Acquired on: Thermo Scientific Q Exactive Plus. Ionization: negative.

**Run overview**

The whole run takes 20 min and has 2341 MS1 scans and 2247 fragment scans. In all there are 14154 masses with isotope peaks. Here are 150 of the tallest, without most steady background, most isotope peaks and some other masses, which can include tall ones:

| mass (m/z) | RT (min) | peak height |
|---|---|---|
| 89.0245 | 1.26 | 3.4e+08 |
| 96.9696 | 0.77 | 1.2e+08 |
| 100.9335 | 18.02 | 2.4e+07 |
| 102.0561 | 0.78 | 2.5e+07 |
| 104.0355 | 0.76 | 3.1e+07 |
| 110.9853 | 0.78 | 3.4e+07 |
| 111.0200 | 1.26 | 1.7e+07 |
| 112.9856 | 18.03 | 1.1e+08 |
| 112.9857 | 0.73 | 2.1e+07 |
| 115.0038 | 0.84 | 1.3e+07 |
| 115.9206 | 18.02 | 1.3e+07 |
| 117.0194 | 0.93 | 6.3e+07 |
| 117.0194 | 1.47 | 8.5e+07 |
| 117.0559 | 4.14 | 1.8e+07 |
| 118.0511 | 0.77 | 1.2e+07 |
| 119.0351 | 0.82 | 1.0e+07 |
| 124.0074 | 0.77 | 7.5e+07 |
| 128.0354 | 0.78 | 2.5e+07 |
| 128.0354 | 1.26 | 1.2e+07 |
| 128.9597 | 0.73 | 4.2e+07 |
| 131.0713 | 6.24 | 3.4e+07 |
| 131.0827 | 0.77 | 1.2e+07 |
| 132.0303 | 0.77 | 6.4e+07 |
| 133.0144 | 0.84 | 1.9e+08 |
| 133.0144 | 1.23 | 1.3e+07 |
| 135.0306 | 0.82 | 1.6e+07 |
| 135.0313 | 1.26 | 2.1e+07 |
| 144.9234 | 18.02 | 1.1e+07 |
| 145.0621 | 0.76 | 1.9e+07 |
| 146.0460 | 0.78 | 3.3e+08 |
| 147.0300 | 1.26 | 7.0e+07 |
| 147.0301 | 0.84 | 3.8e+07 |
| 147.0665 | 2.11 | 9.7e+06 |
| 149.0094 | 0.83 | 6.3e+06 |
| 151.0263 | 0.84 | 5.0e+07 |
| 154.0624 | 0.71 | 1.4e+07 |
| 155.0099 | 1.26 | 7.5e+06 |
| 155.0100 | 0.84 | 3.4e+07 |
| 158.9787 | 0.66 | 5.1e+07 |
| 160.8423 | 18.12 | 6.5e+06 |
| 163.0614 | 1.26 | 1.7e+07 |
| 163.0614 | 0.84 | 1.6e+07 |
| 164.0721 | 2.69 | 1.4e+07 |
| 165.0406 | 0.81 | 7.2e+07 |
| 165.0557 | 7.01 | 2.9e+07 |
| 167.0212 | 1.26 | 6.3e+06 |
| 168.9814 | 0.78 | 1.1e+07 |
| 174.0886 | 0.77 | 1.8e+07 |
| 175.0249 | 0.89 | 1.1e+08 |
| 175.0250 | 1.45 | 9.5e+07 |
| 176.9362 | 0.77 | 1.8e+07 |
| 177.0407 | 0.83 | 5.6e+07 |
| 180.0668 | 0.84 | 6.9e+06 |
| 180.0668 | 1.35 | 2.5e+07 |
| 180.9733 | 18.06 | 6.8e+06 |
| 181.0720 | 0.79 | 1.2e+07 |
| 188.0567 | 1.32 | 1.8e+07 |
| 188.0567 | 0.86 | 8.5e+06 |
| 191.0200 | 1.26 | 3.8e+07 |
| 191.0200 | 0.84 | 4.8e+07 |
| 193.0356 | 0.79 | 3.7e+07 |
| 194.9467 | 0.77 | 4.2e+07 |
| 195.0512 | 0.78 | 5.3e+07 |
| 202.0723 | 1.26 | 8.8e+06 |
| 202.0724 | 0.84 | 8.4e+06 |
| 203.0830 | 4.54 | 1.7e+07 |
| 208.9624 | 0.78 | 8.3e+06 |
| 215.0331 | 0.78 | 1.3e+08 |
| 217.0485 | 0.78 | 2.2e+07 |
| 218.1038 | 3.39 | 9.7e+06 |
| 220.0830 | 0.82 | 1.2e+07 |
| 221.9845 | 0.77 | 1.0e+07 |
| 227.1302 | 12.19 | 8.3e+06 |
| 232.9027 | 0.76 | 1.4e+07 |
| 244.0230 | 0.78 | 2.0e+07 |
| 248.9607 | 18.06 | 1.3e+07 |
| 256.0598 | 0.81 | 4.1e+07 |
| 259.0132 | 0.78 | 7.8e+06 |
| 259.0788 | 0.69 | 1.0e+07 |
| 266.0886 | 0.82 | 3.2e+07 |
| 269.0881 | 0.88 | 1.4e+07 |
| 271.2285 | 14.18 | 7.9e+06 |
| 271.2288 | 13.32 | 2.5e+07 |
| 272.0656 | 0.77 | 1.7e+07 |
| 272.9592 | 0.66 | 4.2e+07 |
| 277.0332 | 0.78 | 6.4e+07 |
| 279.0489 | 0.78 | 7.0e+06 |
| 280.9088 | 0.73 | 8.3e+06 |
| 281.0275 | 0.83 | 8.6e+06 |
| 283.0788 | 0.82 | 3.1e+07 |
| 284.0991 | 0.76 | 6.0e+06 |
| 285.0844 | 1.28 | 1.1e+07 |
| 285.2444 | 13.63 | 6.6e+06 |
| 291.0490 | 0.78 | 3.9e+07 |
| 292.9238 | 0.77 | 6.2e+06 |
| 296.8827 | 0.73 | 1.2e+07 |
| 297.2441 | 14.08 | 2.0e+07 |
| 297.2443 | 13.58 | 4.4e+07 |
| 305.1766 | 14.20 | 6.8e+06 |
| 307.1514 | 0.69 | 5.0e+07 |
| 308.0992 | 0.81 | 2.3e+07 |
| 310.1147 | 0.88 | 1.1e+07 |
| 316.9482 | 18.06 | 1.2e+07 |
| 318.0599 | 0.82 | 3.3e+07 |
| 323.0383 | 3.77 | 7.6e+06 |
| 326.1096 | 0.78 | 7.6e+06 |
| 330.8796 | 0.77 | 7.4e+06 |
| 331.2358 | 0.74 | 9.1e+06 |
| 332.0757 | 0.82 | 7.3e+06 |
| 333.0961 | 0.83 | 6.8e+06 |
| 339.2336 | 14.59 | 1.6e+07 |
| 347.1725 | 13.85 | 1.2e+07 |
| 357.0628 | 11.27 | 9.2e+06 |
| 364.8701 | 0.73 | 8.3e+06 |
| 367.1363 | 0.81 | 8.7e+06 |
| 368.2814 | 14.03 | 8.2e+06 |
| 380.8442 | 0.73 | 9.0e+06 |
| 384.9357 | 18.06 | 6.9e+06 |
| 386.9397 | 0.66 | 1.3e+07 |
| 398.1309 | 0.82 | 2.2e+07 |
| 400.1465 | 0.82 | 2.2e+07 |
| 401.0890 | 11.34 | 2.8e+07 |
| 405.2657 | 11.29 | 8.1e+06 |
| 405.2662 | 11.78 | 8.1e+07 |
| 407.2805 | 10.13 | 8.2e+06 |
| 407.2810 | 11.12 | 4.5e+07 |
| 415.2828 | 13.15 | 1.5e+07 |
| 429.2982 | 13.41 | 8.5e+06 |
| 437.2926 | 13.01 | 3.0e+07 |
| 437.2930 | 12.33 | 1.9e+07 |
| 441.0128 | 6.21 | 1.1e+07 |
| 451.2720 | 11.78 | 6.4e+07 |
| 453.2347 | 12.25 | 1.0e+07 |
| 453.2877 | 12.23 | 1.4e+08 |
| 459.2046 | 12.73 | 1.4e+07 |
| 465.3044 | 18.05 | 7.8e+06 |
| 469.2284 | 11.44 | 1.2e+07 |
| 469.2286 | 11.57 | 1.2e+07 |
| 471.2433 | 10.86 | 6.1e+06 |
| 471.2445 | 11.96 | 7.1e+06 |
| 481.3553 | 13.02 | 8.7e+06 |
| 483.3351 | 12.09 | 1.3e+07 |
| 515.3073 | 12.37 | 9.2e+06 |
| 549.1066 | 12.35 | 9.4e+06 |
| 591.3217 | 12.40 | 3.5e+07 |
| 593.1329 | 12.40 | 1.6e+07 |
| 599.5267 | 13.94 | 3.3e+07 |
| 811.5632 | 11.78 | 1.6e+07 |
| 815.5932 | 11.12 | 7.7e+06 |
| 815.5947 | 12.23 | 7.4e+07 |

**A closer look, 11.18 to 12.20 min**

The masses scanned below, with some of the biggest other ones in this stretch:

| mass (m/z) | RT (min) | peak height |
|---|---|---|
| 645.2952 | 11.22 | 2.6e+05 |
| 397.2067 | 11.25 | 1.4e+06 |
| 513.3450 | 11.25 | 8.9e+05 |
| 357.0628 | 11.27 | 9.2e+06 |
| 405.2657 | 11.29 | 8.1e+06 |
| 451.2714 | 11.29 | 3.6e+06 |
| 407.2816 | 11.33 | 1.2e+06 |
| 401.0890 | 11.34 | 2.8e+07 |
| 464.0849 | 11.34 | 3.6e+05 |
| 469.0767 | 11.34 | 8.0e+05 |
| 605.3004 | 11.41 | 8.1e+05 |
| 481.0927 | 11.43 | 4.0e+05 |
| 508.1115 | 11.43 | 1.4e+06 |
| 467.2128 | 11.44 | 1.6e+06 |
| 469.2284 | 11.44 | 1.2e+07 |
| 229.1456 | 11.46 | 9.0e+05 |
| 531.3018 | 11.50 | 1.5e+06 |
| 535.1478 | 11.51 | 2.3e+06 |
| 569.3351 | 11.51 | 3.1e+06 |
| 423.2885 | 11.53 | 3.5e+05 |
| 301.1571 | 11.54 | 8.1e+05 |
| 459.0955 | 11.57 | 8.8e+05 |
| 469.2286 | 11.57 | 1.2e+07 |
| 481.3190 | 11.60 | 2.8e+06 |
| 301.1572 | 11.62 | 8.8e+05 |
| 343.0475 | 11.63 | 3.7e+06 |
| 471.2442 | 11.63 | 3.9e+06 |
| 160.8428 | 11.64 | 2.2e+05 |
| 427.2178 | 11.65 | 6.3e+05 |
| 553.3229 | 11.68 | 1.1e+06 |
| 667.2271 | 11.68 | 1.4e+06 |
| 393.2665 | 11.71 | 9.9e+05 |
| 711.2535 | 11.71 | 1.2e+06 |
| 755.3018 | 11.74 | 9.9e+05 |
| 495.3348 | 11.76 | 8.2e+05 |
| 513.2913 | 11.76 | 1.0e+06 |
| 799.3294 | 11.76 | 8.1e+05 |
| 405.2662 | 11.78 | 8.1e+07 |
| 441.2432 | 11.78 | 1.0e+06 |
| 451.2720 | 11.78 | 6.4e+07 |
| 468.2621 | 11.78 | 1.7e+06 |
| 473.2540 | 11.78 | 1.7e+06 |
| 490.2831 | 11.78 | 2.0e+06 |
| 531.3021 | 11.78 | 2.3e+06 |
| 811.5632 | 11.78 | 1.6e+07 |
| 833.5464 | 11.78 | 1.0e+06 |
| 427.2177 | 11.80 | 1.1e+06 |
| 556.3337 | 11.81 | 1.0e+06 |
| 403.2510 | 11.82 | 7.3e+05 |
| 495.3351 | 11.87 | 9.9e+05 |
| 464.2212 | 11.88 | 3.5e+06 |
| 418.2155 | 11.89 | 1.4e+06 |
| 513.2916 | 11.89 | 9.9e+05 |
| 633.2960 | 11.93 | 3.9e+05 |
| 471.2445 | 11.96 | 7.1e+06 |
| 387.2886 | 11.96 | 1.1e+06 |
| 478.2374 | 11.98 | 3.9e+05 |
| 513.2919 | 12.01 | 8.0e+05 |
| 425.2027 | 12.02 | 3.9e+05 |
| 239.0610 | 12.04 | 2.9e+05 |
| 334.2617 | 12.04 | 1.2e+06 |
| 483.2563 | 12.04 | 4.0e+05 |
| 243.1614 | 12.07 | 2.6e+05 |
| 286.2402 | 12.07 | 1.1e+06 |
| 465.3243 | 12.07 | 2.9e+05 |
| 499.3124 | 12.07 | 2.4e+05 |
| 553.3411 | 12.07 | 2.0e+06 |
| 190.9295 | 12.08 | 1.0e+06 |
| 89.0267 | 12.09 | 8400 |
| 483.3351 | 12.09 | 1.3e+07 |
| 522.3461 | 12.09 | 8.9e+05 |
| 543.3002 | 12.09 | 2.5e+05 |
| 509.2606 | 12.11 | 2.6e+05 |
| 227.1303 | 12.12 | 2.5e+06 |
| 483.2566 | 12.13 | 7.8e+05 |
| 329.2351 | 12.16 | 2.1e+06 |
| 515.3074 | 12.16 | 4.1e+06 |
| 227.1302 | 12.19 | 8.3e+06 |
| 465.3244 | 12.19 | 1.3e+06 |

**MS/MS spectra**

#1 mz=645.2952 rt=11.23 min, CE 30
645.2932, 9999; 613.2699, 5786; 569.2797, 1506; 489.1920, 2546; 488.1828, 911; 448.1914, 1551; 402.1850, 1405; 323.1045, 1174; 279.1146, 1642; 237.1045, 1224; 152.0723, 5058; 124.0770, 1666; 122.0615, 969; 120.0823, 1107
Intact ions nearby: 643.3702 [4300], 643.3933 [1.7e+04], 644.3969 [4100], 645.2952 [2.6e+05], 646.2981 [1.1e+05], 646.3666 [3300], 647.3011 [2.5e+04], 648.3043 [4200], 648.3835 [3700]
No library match. Formula: undetermined.

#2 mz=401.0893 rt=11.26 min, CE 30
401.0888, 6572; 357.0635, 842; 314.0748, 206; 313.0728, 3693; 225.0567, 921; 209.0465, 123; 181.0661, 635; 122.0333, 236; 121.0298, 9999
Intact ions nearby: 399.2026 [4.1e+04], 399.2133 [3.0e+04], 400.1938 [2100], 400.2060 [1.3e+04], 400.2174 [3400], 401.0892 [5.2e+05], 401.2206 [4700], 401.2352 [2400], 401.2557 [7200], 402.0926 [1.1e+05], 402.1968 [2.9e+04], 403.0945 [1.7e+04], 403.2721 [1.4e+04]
Tentative composition C20H17O9-. Confidence 0.66.
Possible structures for C20H18O9 [M-H]- (probability): 34% O=C(O)c1ccc(C(=O)OCCOC(=O)c2ccc(C(=O)OCCO)cc2)cc1 | 8% O=C(O)c1ccc(C(=O)OCCOCCOC(=O)c2ccc(C(=O)O)cc2)cc1 | 58% none of these
Assigned peaks: 401.0888 precursor | 313.0728 C17H13O6- (loss of C3H4O3) | 225.0567 C14H9O3- | 181.0661 C13H9O- | 121.0298 C7H5O2-

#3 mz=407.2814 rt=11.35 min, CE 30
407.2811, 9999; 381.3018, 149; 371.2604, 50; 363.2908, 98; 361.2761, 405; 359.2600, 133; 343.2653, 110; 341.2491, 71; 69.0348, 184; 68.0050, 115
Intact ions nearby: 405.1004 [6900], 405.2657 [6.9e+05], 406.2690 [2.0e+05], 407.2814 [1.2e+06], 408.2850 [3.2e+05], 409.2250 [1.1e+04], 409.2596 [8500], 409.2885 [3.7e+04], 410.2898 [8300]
Composition C24H39O5-; not identified further. Confidence 1.00. Class: Steroids and steroid derivatives.
Assigned peaks: 407.2811 precursor | 371.2604 C24H35O3- (loss of 2 H2O) | 363.2908 C23H39O3- (loss of CO2) | 361.2761 C23H37O3- (loss of CH2O2) | 359.2600 C23H35O3- (loss of CH4O2) | 343.2653 C23H35O2- (loss of CH2O2 + H2O) | 341.2491 C23H33O2- | 69.0348 C4H5O-

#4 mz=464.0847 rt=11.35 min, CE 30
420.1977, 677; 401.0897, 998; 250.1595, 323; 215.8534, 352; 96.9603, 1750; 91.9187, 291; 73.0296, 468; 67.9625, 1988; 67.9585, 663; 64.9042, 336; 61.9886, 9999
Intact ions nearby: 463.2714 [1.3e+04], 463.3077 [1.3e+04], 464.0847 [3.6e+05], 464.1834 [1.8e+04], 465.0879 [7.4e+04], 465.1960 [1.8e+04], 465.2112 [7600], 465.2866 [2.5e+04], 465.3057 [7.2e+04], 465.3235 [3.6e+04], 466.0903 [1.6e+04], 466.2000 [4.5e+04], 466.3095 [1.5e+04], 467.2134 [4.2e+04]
Elutes with scan 2, and the two masses fit one molecule, C20H18O9, as [M-H]- there and [M+NO3]- here. Going by this scan only: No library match. Tentative formulas, best first: C21H22NO7S2- 0.08.

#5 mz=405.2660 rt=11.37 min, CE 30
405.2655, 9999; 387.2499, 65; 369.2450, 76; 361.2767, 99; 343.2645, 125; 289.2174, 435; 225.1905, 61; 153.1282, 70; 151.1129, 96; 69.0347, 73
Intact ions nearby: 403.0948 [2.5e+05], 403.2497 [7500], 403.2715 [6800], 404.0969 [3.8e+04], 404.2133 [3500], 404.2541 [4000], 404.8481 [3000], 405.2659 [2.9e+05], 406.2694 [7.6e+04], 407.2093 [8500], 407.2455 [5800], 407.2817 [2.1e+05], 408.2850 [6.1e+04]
Composition C24H37O5-; not identified further. Confidence 0.97.
Assigned peaks: 405.2655 precursor | 343.2645 C23H35O2- (loss of CH2O3) | 289.2174 C19H29O2- | 153.1282 C10H17O- | 151.1129 C10H15O- | 69.0347 C4H5O-

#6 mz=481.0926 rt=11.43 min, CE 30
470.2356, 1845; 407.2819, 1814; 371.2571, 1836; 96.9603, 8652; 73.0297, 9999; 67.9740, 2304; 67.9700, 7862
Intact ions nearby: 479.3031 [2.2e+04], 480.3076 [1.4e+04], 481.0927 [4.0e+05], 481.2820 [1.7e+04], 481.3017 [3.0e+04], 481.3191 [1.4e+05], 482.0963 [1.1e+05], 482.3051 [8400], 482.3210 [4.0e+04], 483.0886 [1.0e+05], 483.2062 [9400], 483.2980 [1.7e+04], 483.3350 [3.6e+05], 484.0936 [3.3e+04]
Reads as inorganic or metal-containing ion. Confidence 0.80.

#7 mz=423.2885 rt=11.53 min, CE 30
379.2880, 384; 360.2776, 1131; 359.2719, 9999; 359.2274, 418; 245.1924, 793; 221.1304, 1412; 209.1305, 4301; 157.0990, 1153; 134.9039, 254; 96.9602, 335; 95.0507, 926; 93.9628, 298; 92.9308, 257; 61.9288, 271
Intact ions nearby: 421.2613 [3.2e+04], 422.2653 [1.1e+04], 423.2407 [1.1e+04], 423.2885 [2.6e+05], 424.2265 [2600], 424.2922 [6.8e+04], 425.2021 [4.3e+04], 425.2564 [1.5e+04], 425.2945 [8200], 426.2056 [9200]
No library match. Formula: undetermined. Neutral losses: CH2O2 + H2O to 359.2719.

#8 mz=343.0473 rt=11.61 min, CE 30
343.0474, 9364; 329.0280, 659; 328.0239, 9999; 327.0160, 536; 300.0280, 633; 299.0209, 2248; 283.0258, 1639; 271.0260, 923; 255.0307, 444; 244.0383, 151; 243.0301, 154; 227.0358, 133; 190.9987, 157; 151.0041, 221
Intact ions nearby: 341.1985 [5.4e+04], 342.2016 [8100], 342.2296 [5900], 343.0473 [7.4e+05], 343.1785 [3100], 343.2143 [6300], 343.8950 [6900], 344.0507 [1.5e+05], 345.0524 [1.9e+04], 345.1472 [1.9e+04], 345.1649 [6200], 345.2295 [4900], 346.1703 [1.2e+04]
Composition C17H11O8-; not identified further.

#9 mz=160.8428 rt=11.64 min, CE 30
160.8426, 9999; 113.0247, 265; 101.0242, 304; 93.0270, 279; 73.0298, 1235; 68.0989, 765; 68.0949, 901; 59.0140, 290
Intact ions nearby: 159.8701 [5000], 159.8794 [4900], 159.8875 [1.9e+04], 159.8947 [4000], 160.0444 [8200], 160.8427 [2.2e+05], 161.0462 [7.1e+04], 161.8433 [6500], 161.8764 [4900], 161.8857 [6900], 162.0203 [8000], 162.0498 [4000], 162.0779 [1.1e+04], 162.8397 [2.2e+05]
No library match. Formula: undetermined.

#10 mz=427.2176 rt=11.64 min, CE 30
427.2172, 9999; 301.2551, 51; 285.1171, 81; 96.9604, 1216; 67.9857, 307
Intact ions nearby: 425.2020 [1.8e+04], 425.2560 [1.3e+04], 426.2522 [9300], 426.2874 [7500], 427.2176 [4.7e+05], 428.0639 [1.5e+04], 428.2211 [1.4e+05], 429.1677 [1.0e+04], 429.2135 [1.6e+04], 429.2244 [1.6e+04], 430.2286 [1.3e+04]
Likely formula C22H36O6S ([M-H]-, ion C22H35O6S-). This scan alone may not settle the call. Confidence 0.83.
Assigned peaks: 427.2172 precursor | 285.1171 C14H21O4S- | 96.9604 HO4S-

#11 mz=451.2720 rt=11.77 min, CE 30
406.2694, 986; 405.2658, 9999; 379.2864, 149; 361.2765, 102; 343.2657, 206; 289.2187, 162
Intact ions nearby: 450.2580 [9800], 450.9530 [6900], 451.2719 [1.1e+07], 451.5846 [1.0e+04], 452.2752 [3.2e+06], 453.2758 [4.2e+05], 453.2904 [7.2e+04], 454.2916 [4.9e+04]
Composition C25H39O7-; not identified further. Confidence 1.00. Class: Steroids and steroid derivatives.
Assigned peaks: 405.2658 C24H37O5- (loss of CH2O2)

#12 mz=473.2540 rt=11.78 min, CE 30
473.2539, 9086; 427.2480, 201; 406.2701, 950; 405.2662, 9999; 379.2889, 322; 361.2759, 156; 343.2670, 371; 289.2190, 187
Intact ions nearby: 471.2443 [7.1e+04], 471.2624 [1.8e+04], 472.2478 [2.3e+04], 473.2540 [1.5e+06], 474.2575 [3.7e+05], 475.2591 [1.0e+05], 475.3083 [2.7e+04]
Elutes with scan 11, and the two masses fit one molecule, C24H38O5, as [M+HCOO]- there and [M-H+HCOONa]- here. So this ion is probably C25H38NaO7-.

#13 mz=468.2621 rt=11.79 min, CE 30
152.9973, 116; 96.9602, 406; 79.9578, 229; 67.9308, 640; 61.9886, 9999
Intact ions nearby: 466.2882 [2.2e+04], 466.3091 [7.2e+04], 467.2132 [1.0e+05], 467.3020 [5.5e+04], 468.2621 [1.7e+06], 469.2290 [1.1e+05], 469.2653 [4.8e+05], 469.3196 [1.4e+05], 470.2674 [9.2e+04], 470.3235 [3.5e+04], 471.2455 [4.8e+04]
Appears at about the same time as scan 11, and the two masses fit one molecule, C24H38O5, as [M+HCOO]- there and [M+NO3]- here. From this scan alone: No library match. Tentative formulas, best first: C24H38NO8- 0.15.

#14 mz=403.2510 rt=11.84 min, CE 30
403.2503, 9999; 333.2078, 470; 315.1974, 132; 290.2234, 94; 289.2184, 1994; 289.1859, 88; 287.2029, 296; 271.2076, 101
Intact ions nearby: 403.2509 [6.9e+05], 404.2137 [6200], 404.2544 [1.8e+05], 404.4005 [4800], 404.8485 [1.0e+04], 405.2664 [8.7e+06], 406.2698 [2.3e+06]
[M-H]- of C24H36O5; best candidate, uncertain: 12alpha-hydroxy-3,7-diketocholanic acid, CC(CCC(=O)O)C1CCC2C3C(=O)CC4CC(=O)CCC4(C)C3CC(O)C12C. Confidence 0.58. Class: Steroids and steroid derivatives.
Possible structures for C24H36O5 [M-H]- (probability): 58% 12alpha-hydroxy-3,7-diketocholanic acid, CC(CCC(=O)O)C1CCC2C3C(=O)CC4CC(=O)CCC4(C)C3CC(O)C12C | 5% CC(CCC(=O)O)C1CCC2C3C(=O)C(O)C4CC(=O)CCC4(C)C3CCC12C | 37% none of these
Assigned peaks: 403.2503 precursor | 333.2078 C20H29O4- (loss of C4H6O) | 315.1974 C20H27O3- (loss of C4H8O2) | 289.2184 C19H29O2- | 271.2076 C19H27O-

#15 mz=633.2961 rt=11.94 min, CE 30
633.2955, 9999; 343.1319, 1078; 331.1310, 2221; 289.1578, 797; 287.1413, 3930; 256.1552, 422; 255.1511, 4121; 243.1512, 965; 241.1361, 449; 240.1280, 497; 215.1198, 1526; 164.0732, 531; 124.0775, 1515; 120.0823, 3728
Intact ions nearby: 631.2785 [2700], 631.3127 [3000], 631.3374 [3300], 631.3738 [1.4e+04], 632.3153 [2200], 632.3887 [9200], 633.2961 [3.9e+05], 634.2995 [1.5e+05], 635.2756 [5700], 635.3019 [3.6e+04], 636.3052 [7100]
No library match. Tentative formulas, best first: C32H46N2O9P- 0.09.

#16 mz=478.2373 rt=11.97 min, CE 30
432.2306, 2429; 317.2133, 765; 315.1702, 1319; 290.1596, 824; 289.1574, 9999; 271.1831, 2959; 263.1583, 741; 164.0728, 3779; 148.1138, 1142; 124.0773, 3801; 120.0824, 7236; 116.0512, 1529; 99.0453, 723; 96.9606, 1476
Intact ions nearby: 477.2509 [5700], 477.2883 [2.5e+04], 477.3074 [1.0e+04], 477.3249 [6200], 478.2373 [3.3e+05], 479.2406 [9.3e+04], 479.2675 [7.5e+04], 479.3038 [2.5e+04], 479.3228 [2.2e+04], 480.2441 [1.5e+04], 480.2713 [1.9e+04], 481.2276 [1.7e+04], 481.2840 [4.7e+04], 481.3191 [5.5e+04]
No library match. Formula: undetermined. Neutral losses: CH2O2 to 432.2306.

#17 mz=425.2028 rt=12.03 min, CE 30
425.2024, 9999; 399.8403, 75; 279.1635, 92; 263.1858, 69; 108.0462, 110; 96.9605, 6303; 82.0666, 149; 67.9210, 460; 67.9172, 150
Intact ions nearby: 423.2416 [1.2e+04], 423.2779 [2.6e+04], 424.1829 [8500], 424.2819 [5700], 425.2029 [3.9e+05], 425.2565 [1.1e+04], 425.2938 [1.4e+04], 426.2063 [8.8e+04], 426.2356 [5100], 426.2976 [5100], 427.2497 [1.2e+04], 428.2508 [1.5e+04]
Likely formula C22H34O6S ([M-H]-, ion C22H33O6S-). This scan alone may not settle the call. Confidence 0.87.
Assigned peaks: 425.2024 precursor | 96.9605 HO4S-

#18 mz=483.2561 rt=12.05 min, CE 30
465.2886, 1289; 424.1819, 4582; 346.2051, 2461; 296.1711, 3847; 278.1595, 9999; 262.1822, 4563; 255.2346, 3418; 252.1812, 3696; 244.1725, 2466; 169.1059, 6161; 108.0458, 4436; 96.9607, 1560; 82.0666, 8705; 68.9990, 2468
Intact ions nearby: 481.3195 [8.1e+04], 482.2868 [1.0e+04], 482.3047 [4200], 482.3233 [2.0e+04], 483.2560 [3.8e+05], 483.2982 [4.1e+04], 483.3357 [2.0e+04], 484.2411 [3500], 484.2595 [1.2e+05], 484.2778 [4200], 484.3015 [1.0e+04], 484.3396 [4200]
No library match. Formula: undetermined. Neutral losses: C3H9N to 424.1819.

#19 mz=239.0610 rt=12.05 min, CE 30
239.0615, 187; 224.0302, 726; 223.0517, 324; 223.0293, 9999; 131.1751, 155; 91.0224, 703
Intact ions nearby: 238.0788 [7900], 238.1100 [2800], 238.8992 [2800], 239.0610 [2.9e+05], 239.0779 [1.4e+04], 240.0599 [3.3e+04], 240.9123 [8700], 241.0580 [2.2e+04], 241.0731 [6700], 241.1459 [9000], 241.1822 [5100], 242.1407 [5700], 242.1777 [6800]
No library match. Tentative formulas, best first: C9H11N4O2S- 0.86. The first would be C9H12N4O2S as [M-H]-. If C9H11N4O2S-: assigned ions: 223.0293 C8H7N4O2S-, 91.0224 C3H7OS-.

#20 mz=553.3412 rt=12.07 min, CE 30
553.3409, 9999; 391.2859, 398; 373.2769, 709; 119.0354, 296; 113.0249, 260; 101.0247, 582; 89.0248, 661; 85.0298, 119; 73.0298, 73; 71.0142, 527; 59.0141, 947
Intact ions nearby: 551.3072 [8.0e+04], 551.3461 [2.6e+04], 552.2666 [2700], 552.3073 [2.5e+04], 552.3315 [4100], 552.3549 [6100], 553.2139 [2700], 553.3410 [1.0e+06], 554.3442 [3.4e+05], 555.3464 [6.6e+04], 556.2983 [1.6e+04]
Tentatively CC(CCC(=O)O)C1CCC2C3CCC4CC(OC5OC(CO)C(O)C(O)C5O)CCC4(C)C3CC(O)C12C or a related isomer (C30H50O9, [M-H]-). Confidence 0.51. Class: Steroids and steroid derivatives.
Possible structures for C30H50O9 [M-H]- (probability): 9% CC(CCC(=O)O)C1CCC2C3CCC4CC(OC5OC(CO)C(O)C(O)C5O)CCC4(C)C3CC(O)C12C | 9% CC(CCC(=O)O)C1CCC2C3CC(OC4OC(CO)C(O)C(O)C4O)C4CC(O)CCC4(C)C3CCC12C | 9% chenodeoxycholic acid-3-O-glucoside, CC(CCC(=O)O)C1CCC2C3C(O)CC4CC(OC5OC(CO)C(O)C(O)C5O)CCC4(C)C3CCC12C | 73% none of these
Assigned peaks: 553.3409 precursor | 391.2859 C24H39O4- | 119.0354 C4H7O4- | 113.0249 C5H5O3- | 101.0247 C4H5O3- | 89.0248 C3H5O3- | 85.0298 C4H5O2- | 73.0298 C3H5O2- | 71.0142 C3H3O2- | 59.0141 C2H3O2-

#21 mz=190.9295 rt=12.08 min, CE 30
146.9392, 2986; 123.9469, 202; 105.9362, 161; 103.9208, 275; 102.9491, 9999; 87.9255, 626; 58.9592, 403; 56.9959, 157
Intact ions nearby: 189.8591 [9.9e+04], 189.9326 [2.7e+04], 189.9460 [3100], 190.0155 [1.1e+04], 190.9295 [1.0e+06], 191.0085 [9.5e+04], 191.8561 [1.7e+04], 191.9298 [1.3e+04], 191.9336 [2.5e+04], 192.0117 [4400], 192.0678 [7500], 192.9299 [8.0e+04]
Reads as inorganic or metal-containing ion. Confidence 0.80.

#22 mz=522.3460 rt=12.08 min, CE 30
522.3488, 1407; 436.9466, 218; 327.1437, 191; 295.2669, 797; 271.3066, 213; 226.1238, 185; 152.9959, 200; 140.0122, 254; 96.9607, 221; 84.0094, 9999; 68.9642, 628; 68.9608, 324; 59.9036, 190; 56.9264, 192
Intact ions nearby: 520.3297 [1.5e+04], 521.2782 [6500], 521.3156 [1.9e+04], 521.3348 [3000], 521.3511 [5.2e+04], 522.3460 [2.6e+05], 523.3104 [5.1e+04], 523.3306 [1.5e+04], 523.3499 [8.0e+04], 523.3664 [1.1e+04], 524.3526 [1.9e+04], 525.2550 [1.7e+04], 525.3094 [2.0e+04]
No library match. Tentative formulas, best first: C29H48NO7- 0.11.

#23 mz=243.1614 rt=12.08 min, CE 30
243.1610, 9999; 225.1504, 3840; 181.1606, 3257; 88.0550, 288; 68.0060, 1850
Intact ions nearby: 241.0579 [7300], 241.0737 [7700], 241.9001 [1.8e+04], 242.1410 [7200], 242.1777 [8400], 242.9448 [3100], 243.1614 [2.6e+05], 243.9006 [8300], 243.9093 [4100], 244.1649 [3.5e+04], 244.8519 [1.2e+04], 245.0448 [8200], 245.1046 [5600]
Tentatively the lipid FA 13:1;O2 (C13H24O4, [M-H]-). This scan alone may not settle the call. Confidence 0.70.
Assigned peaks: 243.1610 precursor | 225.1504 C13H21O3- (loss of H2O) | 181.1606 C12H21O- (loss of CH2O3)

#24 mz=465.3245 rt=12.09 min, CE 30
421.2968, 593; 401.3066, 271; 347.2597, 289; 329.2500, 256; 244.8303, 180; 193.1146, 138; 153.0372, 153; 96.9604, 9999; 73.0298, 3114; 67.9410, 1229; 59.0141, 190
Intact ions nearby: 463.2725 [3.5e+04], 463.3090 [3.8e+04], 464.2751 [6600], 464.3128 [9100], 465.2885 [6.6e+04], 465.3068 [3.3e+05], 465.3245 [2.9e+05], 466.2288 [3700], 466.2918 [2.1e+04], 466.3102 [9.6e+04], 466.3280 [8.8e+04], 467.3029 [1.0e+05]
Tentative composition C27H45O6-. The spectrum may be mixed.

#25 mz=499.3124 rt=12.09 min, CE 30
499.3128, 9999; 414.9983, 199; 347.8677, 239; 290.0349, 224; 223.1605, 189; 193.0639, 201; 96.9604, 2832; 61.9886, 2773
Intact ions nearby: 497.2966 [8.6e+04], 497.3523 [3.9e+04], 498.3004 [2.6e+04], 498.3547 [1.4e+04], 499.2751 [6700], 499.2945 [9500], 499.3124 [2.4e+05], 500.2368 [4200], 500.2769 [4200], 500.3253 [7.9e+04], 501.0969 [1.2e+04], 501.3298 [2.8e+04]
Composition C27H47O6S-; not identified further. This scan alone may not settle the call. Confidence 0.92.
Assigned peaks: 499.3128 precursor | 96.9604 HO4S-

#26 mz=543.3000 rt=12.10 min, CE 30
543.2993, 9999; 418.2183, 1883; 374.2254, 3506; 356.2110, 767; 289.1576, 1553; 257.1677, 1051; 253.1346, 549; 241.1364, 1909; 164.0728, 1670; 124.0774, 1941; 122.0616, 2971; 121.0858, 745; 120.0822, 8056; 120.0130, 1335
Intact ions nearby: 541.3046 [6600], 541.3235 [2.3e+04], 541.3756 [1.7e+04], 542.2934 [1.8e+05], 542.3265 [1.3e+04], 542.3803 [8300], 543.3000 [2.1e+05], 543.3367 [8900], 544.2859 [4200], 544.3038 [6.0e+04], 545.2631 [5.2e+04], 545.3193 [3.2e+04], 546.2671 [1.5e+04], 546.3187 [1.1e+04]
Tentative composition C28H47O8S-. Another ion of the same compound would help confirm this.

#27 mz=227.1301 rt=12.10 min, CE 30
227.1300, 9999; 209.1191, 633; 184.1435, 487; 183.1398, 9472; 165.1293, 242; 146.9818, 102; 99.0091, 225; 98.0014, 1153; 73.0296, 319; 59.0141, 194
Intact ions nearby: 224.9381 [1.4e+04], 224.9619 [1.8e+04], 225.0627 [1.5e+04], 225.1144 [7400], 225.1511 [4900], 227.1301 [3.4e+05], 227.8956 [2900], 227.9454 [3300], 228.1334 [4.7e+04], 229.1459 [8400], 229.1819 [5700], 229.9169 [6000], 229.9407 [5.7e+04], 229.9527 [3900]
Likely formula C12H20O4 ([M-H]-, ion C12H19O4-). Confidence 0.98. Class: Fatty Acyls.
Assigned peaks: 227.1300 precursor | 209.1191 C12H17O3- (loss of H2O) | 183.1398 C11H19O2- (loss of CO2) | 98.0014 C4H2O3-•

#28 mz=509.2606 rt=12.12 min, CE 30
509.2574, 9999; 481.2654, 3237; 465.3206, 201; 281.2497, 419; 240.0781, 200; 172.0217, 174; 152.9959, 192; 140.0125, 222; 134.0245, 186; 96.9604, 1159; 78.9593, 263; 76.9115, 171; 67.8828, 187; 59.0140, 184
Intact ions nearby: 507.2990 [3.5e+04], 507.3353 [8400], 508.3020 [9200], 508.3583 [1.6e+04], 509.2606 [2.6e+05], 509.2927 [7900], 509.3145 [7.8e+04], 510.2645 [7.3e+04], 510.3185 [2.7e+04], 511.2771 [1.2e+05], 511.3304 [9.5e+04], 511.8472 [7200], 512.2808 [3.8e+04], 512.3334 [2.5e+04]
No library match. Formula: undetermined. Neutral losses: CO to 481.2654.

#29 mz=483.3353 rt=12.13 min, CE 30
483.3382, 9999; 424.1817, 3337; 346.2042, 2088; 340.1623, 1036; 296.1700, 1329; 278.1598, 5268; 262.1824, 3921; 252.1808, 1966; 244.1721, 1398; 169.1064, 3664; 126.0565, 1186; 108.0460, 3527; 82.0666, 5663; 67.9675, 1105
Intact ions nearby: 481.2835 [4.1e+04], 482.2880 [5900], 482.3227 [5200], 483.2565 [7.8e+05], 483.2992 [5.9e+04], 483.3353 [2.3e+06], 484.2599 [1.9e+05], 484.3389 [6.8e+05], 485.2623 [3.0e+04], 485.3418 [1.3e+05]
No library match. Formula: undetermined.

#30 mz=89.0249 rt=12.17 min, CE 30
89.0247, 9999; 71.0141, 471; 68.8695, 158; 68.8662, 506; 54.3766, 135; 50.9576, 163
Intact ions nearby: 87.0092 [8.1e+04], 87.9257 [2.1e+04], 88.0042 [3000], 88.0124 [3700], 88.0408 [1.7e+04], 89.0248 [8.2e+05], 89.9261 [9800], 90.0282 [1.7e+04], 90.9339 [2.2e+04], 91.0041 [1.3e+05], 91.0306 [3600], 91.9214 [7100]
Tentative composition C3H5O3-.

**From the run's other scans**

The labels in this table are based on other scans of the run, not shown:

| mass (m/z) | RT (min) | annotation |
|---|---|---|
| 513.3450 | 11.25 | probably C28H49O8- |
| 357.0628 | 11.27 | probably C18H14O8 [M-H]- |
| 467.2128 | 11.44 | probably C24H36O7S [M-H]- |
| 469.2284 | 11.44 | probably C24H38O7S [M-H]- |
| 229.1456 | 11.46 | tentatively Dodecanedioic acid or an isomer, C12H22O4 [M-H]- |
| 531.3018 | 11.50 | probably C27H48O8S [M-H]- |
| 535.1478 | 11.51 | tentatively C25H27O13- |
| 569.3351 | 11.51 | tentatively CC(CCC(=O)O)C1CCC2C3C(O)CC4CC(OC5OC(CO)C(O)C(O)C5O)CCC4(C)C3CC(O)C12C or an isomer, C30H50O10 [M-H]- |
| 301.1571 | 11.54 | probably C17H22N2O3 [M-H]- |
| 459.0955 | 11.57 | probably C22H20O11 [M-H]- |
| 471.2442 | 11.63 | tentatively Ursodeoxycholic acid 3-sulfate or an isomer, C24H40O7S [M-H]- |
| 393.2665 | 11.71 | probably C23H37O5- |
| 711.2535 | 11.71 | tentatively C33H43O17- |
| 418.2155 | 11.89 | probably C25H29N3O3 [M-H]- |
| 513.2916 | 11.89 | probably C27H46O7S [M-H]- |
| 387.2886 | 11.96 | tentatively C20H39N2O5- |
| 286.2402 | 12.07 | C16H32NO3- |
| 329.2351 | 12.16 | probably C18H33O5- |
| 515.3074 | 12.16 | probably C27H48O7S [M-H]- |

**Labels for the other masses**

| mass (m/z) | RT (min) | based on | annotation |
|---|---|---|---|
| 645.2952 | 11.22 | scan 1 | unassigned |
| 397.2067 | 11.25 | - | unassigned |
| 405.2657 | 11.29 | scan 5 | C24H37O5- |
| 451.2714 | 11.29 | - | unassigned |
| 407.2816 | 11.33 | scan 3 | C24H39O5- |
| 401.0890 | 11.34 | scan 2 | tentatively C20H17O9-, which with 464.0849 and 469.0767 fits [M-H]- of C20H18O9 |
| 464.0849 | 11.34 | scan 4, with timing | probably [M+NO3]- of the molecule that gives 401.0890 (tentatively C20H18O9) |
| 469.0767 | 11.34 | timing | probably [M-H+HCOONa]- of the molecule that gives 401.0890 (tentatively C20H18O9) |
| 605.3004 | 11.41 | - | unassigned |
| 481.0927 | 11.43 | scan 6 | probably an inorganic or metal-containing ion |
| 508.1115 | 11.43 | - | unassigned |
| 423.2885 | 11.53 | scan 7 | unassigned |
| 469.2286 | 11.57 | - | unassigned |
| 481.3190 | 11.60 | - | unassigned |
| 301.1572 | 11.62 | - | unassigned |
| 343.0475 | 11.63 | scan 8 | probably C17H11O8- |
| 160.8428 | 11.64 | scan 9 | unassigned |
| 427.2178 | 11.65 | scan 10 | probably C22H36O6S [M-H]- |
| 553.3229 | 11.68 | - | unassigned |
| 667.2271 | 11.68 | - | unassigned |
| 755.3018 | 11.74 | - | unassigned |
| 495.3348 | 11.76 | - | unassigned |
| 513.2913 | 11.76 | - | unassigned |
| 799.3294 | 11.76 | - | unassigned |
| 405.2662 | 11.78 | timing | probably [M-H]- of the molecule that gives 451.2720 (C24H38O5) |
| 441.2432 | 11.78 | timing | probably [M+Cl]- of the molecule that gives 451.2720 (C24H38O5) |
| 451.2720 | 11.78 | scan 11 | C25H39O7-, which with 405.2662, 441.2432, 468.2621 and 473.2540 fits [M+HCOO]- of C24H38O5 |
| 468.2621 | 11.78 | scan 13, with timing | probably [M+NO3]- of the molecule that gives 451.2720 (C24H38O5) |
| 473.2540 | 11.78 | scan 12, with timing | probably [M-H+HCOONa]- of the molecule that gives 451.2720 (C24H38O5) |
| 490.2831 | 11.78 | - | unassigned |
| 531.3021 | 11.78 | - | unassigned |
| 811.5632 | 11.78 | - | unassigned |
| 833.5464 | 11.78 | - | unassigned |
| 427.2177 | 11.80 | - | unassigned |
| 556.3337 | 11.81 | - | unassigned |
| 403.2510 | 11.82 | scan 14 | tentatively 12alpha-hydroxy-3,7-diketocholanic acid, C24H36O5 [M-H]- |
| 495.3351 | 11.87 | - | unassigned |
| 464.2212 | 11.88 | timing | probably [M+HCOO]- of the molecule that gives 418.2155 (C25H29N3O3) |
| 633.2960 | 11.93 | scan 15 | unassigned |
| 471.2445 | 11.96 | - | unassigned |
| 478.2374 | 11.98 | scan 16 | unassigned |
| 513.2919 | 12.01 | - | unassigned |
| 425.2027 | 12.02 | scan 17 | probably C22H34O6S [M-H]- |
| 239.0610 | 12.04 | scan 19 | unassigned |
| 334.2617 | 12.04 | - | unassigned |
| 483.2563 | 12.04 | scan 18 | unassigned |
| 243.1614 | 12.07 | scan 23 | tentatively FA 13:1;O2, C13H24O4 [M-H]- |
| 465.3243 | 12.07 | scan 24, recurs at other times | tentatively C27H45O6- (the spectrum may be mixed) (perhaps background, or a peak's tail) |
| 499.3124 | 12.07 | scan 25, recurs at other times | probably C27H47O6S- (perhaps background, or a peak's tail) |
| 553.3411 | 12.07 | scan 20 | tentatively CC(CCC(=O)O)C1CCC2C3CCC4CC(OC5OC(CO)C(O)C(O)C5O)CCC4(C)C3CC(O)C12C or an isomer, C30H50O9 [M-H]- |
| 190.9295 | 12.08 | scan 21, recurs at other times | probably an inorganic or metal-containing ion (perhaps background, or a peak's tail) |
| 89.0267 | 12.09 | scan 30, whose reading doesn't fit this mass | unassigned |
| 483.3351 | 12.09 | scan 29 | unassigned |
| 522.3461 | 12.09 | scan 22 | unassigned |
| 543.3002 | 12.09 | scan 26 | tentatively C28H47O8S- |
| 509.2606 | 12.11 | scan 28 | unassigned |
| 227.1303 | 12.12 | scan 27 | probably C12H20O4 [M-H]- |
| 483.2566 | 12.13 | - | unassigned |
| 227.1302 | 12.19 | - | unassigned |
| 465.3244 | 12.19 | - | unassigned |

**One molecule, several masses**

- At 11.34 min, 3 masses probably come from one molecule, C20H18O9: 401.0890 [M-H]-, 464.0849 [M+NO3]- and 469.0767 [M-H+HCOONa]-.
- At 11.78 min, 5 masses probably come from one molecule, C24H38O5: 451.2720 [M+HCOO]-, 405.2662 [M-H]-, 441.2432 [M+Cl]-, 468.2621 [M+NO3]- and 473.2540 [M-H+HCOONa]-.
- At 11.89 min, 2 masses probably come from one molecule, C25H29N3O3: 418.2155 [M-H]- and 464.2212 [M+HCOO]-.